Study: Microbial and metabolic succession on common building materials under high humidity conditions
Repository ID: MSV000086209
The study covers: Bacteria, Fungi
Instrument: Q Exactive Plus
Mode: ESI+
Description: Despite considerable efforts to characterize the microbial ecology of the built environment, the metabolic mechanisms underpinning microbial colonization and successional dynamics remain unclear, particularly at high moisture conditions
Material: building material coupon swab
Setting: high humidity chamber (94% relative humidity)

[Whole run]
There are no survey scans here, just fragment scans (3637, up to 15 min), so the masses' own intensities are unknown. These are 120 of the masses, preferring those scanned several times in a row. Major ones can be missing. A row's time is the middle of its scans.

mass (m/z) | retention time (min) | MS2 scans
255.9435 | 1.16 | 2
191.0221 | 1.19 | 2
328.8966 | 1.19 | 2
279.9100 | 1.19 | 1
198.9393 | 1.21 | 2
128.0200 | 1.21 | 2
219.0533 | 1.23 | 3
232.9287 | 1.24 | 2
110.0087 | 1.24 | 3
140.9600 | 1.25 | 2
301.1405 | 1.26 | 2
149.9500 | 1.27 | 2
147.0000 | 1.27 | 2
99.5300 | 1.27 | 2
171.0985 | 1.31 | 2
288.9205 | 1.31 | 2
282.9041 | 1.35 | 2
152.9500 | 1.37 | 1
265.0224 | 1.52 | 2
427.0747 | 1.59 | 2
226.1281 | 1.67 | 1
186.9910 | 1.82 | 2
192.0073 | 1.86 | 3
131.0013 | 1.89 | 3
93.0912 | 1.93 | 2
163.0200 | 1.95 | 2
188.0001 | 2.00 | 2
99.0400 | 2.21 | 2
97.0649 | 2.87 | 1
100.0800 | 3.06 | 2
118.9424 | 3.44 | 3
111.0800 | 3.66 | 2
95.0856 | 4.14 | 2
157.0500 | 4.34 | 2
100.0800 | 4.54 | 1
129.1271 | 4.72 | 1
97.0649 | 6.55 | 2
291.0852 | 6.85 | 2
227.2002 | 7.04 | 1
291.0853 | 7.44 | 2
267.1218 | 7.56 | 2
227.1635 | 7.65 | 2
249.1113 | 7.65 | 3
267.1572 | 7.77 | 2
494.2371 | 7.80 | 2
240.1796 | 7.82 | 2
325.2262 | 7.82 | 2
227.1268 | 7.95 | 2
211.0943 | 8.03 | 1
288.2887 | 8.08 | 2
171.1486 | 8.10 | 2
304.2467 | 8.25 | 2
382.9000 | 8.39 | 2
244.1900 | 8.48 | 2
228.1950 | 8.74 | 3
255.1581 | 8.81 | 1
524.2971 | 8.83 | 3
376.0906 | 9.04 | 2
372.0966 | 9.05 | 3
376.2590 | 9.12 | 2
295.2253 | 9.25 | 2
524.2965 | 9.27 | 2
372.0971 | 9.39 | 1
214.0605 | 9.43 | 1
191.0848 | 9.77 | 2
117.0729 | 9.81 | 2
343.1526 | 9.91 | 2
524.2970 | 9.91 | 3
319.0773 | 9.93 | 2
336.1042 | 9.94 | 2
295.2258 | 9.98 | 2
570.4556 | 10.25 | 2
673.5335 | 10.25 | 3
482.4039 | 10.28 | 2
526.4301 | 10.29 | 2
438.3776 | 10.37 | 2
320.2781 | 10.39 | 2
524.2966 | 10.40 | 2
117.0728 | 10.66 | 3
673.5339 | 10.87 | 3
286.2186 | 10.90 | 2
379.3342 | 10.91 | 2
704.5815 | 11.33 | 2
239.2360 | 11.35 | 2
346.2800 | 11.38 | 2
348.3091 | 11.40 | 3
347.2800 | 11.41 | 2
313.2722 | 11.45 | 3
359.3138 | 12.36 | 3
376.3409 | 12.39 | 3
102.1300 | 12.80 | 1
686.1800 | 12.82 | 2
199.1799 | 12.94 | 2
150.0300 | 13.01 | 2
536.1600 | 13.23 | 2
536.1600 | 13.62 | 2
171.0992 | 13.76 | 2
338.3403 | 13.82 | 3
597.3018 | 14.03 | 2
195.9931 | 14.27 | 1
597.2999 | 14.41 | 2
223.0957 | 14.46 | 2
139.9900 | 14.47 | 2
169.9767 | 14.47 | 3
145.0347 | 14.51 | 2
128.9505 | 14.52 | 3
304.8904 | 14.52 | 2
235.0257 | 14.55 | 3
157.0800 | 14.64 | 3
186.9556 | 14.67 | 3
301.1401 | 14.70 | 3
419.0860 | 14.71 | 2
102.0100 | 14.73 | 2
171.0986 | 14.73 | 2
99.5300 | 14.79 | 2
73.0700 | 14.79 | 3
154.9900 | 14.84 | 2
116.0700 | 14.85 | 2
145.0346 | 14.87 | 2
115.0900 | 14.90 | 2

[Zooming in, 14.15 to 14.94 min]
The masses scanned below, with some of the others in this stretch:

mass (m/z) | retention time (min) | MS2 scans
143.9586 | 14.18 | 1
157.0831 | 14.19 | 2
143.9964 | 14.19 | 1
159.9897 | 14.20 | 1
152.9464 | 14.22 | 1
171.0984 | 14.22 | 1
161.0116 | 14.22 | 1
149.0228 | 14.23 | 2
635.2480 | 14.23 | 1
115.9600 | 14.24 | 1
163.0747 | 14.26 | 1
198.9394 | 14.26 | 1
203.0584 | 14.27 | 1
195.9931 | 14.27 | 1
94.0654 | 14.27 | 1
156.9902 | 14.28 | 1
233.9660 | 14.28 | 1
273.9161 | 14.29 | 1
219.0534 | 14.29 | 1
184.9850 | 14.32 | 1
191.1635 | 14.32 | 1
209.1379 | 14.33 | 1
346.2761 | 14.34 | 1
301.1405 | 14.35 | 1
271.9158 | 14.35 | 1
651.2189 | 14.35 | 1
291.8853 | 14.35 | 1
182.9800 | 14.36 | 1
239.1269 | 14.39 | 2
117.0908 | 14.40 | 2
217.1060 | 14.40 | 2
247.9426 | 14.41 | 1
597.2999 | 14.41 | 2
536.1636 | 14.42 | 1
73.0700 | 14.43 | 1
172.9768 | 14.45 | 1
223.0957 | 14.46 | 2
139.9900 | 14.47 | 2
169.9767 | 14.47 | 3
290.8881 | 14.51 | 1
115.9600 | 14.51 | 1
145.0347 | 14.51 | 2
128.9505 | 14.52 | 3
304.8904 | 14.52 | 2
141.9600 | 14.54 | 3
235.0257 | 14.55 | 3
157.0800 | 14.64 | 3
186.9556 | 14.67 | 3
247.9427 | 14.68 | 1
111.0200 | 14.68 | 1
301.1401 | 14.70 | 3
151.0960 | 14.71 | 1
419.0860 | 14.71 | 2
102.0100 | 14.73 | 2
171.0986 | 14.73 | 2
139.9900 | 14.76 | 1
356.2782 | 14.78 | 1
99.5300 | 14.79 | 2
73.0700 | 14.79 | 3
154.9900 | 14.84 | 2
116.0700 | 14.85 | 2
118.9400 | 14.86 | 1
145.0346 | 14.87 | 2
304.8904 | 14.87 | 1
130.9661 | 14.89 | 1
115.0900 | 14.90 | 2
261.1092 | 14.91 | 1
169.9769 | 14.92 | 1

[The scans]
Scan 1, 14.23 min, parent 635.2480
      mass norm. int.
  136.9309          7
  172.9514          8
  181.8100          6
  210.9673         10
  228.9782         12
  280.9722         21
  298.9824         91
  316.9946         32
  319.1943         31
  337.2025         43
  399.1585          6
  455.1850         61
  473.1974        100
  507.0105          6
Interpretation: Precursor loses C6H10O5 to 473.1974, C6H12O6 to 455.1850. Formula candidates: C30H44NaO11S+, score 0.23. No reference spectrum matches.

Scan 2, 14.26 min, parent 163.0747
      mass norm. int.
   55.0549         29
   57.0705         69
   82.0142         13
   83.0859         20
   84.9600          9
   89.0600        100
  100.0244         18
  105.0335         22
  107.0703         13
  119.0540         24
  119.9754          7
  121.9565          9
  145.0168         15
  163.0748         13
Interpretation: Composition C10H11O2+; not identified further. This scan alone may not settle the call.

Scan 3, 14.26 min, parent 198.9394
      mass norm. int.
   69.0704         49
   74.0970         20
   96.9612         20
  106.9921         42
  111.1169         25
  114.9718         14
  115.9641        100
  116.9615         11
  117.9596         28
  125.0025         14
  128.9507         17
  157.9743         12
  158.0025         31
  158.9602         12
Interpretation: No formula scored well. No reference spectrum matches.

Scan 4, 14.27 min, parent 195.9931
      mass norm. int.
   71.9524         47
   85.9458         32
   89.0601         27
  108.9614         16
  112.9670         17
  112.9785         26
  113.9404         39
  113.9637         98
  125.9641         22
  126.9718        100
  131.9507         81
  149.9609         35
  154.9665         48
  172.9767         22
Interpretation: Reads as inorganic or metal-containing ion. Estimated probability 0.80.

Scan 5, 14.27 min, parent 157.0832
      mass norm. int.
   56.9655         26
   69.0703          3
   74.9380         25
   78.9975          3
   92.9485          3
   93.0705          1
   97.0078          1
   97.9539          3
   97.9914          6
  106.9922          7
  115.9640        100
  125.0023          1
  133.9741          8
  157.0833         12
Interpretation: Tentative composition C6H14NaO3+. This ion alone may not settle the call. Some main peaks are unassigned, so the spectrum may be mixed.

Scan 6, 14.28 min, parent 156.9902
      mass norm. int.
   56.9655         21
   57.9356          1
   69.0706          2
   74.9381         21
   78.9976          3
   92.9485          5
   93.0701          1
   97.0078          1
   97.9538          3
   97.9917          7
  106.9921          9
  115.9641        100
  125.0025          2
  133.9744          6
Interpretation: Reads as inorganic or metal-containing ion. This scan alone may not settle the call. Estimated probability 0.78.

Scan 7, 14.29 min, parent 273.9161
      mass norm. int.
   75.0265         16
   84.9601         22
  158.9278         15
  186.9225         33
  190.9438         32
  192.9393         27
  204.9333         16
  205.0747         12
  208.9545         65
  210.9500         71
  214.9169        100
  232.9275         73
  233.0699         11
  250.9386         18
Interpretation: Reads as inorganic or metal-containing ion. Estimated probability 0.80.

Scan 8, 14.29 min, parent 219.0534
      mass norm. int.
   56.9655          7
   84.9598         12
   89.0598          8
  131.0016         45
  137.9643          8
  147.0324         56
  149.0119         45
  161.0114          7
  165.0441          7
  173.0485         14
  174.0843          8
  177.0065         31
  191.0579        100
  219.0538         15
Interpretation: Reads as calcium adduct ion (CaC7H15O5+). Estimated probability 0.91.

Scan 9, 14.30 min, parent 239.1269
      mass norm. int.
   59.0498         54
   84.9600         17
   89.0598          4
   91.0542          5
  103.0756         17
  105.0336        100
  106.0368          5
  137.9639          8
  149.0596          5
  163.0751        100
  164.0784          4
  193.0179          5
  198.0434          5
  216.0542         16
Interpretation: C13H19O4+; most likely C13H18O4 as [M+H]+. No structure assigned. Estimated probability 0.97.
Peak formulas, by exact mass:
  163.0751 = C10H11O2+ loss of C3H8O2
  149.0596 = C9H9O2+ loss of C4H10O2
  105.0336 = C7H5O+
  103.0756 = C5H11O2+
  91.0542 = C7H7+
  89.0598 = C4H9O2+
  59.0498 = C3H7O+
Ranked candidates for C13H18O4 [M+H]+:
  2-[2-(2-methoxyethoxy)ethoxy]-1-phenylethanone, COCCOCCOCC(=O)c1ccccc1 (0.14)
  1-(2-hydroxypropoxy)propan-2-yl benzoate, CC(O)COCC(C)OC(=O)c1ccccc1 (0.09)
  other (0.77)

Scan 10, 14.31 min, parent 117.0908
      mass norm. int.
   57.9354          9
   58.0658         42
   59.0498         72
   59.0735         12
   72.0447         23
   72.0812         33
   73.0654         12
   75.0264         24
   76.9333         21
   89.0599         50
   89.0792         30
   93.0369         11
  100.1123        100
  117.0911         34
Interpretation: Tentative composition C6H13O2+. Some main peaks are unassigned, so the spectrum may be mixed.

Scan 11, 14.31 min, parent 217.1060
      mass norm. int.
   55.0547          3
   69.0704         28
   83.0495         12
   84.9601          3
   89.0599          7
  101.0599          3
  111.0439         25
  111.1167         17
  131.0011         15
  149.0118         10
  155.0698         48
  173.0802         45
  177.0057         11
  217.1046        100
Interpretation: Composition C10H17O5+; not identified further. Estimated probability 0.93.
Peak formulas, by exact mass:
  217.1046 = C10H17O5+ precursor
  173.0802 = C8H13O4+ loss of C2H4O
  155.0698 = C8H11O3+ loss of C2H6O2
  111.1167 = C8H15+
  111.0439 = C6H7O2+
  101.0599 = C5H9O2+
  89.0599 = C4H9O2+
  83.0495 = C5H7O+
  69.0704 = C5H9+
  55.0547 = C4H7+

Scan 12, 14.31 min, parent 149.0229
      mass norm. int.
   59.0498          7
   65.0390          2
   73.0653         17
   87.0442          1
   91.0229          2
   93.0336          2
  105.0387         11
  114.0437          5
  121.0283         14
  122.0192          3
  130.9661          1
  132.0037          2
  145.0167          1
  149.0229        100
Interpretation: Composition C8H5O3+; not identified further. May be an in-source fragment.

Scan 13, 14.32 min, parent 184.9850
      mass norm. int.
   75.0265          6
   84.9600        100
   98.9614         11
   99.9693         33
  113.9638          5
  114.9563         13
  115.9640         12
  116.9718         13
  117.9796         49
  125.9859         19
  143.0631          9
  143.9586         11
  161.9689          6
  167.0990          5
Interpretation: Reads as inorganic or metal-containing ion. Estimated probability 0.80.

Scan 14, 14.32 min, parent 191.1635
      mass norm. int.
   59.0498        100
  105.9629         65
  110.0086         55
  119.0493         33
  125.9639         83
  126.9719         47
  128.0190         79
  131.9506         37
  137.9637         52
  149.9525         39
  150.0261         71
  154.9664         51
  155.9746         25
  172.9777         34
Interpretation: Composition C10H23O3+; not identified further. This scan alone may not settle the call. Some main peaks are unassigned, so the spectrum may be mixed.

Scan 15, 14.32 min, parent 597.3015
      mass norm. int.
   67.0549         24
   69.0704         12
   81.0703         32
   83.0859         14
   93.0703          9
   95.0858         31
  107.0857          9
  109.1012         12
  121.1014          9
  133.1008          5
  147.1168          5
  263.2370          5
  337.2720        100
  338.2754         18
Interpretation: Likely the lipid LPI 18:2 (C27H49O12P, [M+H]+). Estimated probability 0.84.
Peak formulas, by exact mass:
  337.2720 = C21H37O3+
  263.2370 = C18H31O+
  147.1168 = C11H15+
  133.1008 = C10H13+
  121.1014 = C9H13+
  109.1012 = C8H13+
  107.0857 = C8H11+
  95.0858 = C7H11+
  93.0703 = C7H9+
  83.0859 = C6H11+
  81.0703 = C6H9+
  69.0704 = C5H9+
  67.0549 = C5H7+

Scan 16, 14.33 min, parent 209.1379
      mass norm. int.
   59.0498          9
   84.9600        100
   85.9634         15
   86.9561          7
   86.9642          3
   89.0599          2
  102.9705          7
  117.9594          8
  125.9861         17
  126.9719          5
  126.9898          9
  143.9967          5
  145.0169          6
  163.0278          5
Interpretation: Composition C9H21O5+; not identified further. Some main peaks are unassigned, so the spectrum may be mixed.

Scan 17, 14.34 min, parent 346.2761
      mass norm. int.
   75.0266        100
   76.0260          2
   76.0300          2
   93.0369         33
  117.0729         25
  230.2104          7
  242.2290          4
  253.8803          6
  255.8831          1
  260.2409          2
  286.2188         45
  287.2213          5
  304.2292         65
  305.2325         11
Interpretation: Precursor loses C3H6 to 304.2292. Formula candidates: C19H40NO2S+, score 0.17. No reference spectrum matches.

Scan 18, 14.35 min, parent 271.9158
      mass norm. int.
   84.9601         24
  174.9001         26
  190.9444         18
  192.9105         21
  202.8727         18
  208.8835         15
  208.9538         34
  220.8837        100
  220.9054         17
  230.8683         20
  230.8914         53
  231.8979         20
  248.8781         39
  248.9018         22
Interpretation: Reads as inorganic or metal-containing ion. Estimated probability 0.80.

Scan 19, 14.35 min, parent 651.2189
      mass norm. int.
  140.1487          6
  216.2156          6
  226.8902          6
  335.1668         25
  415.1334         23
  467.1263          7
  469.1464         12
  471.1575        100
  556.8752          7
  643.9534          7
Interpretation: Precursor loses C6H12O6 to 471.1575. No formula scored well. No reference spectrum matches.

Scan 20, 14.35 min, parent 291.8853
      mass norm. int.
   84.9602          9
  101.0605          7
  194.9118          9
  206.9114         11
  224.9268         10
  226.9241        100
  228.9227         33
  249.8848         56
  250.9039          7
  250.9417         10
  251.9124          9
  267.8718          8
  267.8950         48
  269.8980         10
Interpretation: Reads as inorganic or metal-containing ion. Estimated probability 0.80.

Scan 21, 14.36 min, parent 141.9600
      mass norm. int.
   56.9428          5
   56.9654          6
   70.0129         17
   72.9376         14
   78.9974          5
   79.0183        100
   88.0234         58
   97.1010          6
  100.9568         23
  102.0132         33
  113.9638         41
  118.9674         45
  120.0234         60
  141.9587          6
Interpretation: No formula scored well. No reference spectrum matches.

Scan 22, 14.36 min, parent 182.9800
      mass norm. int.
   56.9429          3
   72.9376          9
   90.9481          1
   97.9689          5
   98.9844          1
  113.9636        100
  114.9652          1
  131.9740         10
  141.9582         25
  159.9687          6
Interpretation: Reads as inorganic or metal-containing ion. Estimated probability 0.80.

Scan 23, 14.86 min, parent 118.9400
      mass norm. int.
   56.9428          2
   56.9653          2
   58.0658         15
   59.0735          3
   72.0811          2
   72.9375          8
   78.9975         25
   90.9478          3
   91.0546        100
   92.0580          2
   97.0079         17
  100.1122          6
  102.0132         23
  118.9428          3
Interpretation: No formula scored well. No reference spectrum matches.

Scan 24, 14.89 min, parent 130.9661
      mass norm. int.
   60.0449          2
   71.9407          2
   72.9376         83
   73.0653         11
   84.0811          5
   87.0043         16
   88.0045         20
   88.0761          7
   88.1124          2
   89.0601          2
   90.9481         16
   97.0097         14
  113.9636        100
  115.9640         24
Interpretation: Reads as iron adduct ion (FeC2H5NO2+). Estimated probability 0.97.

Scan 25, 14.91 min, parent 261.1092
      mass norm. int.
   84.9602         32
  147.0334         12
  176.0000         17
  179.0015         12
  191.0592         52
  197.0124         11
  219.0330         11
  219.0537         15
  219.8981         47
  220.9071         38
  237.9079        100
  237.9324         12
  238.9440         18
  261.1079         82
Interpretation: Composition C13H18NaO4+; not identified further. This ion alone may not settle the call. Some main peaks are unassigned, so the spectrum may be mixed.

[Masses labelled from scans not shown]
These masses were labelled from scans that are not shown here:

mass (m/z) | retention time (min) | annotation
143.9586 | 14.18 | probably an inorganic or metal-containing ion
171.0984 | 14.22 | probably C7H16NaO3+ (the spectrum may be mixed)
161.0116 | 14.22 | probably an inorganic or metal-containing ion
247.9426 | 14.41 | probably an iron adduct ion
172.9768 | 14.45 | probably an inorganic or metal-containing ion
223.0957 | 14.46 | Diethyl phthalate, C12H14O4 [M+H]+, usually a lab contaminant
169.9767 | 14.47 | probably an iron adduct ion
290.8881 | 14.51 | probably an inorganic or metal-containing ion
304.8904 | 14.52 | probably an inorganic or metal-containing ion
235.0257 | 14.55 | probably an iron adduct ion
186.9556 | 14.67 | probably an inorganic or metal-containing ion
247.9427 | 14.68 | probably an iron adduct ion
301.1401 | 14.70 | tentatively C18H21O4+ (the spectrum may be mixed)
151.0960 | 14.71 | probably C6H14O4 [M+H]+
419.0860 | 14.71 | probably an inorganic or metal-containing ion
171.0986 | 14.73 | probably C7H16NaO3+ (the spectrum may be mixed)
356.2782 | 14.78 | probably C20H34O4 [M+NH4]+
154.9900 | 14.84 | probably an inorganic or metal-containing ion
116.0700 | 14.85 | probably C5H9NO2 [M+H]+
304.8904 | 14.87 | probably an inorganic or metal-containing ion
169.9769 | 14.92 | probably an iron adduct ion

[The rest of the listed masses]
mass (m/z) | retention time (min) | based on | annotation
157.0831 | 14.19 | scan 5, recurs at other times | tentatively C6H14NaO3+ (the spectrum may be mixed) (perhaps background, or a peak's tail)
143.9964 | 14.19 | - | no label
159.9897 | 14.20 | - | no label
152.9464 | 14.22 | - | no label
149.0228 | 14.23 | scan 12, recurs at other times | probably C8H5O3+ (perhaps background, or a peak's tail)
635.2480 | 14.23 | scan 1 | no label
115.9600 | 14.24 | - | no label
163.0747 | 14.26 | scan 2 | probably C10H11O2+
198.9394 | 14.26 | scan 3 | no label
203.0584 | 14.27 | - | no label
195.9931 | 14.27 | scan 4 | probably an inorganic or metal-containing ion
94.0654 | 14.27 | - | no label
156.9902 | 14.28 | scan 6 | probably an inorganic or metal-containing ion
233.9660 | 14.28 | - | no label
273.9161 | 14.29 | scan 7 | probably an inorganic or metal-containing ion
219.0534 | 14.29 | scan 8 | probably a calcium adduct ion
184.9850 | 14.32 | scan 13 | probably an inorganic or metal-containing ion
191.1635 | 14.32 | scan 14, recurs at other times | probably C10H23O3+ (the spectrum may be mixed) (perhaps background, or a peak's tail)
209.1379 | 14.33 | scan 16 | probably C9H21O5+ (the spectrum may be mixed)
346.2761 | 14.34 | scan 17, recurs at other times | no label (perhaps background, or a peak's tail)
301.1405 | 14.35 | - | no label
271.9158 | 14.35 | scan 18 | probably an inorganic or metal-containing ion
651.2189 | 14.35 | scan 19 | no label
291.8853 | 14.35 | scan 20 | probably an inorganic or metal-containing ion
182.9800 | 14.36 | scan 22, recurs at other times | probably an inorganic or metal-containing ion (perhaps background, or a peak's tail)
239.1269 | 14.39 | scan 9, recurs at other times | probably C13H18O4 [M+H]+ (perhaps background, or a peak's tail)
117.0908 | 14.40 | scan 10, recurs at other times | tentatively C6H13O2+ (the spectrum may be mixed) (perhaps background, or a peak's tail)
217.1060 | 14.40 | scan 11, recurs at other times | C10H17O5+ (perhaps background, or a peak's tail)
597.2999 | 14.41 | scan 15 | likely LPI 18:2, C27H49O12P [M+H]+
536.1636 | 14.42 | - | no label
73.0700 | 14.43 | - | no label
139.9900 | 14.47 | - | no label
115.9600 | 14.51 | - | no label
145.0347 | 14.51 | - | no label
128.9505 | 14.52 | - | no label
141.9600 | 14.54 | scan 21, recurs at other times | no label (perhaps background, or a peak's tail)
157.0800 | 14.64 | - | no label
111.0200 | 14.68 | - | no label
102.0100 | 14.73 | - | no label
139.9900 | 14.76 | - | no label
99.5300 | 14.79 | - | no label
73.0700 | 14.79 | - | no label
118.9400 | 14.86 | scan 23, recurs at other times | no label (perhaps background, or a peak's tail)
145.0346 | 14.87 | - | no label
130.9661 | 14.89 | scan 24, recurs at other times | probably an iron adduct ion (perhaps background, or a peak's tail)
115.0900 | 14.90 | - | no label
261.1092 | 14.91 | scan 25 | probably C13H18NaO4+ (the spectrum may be mixed)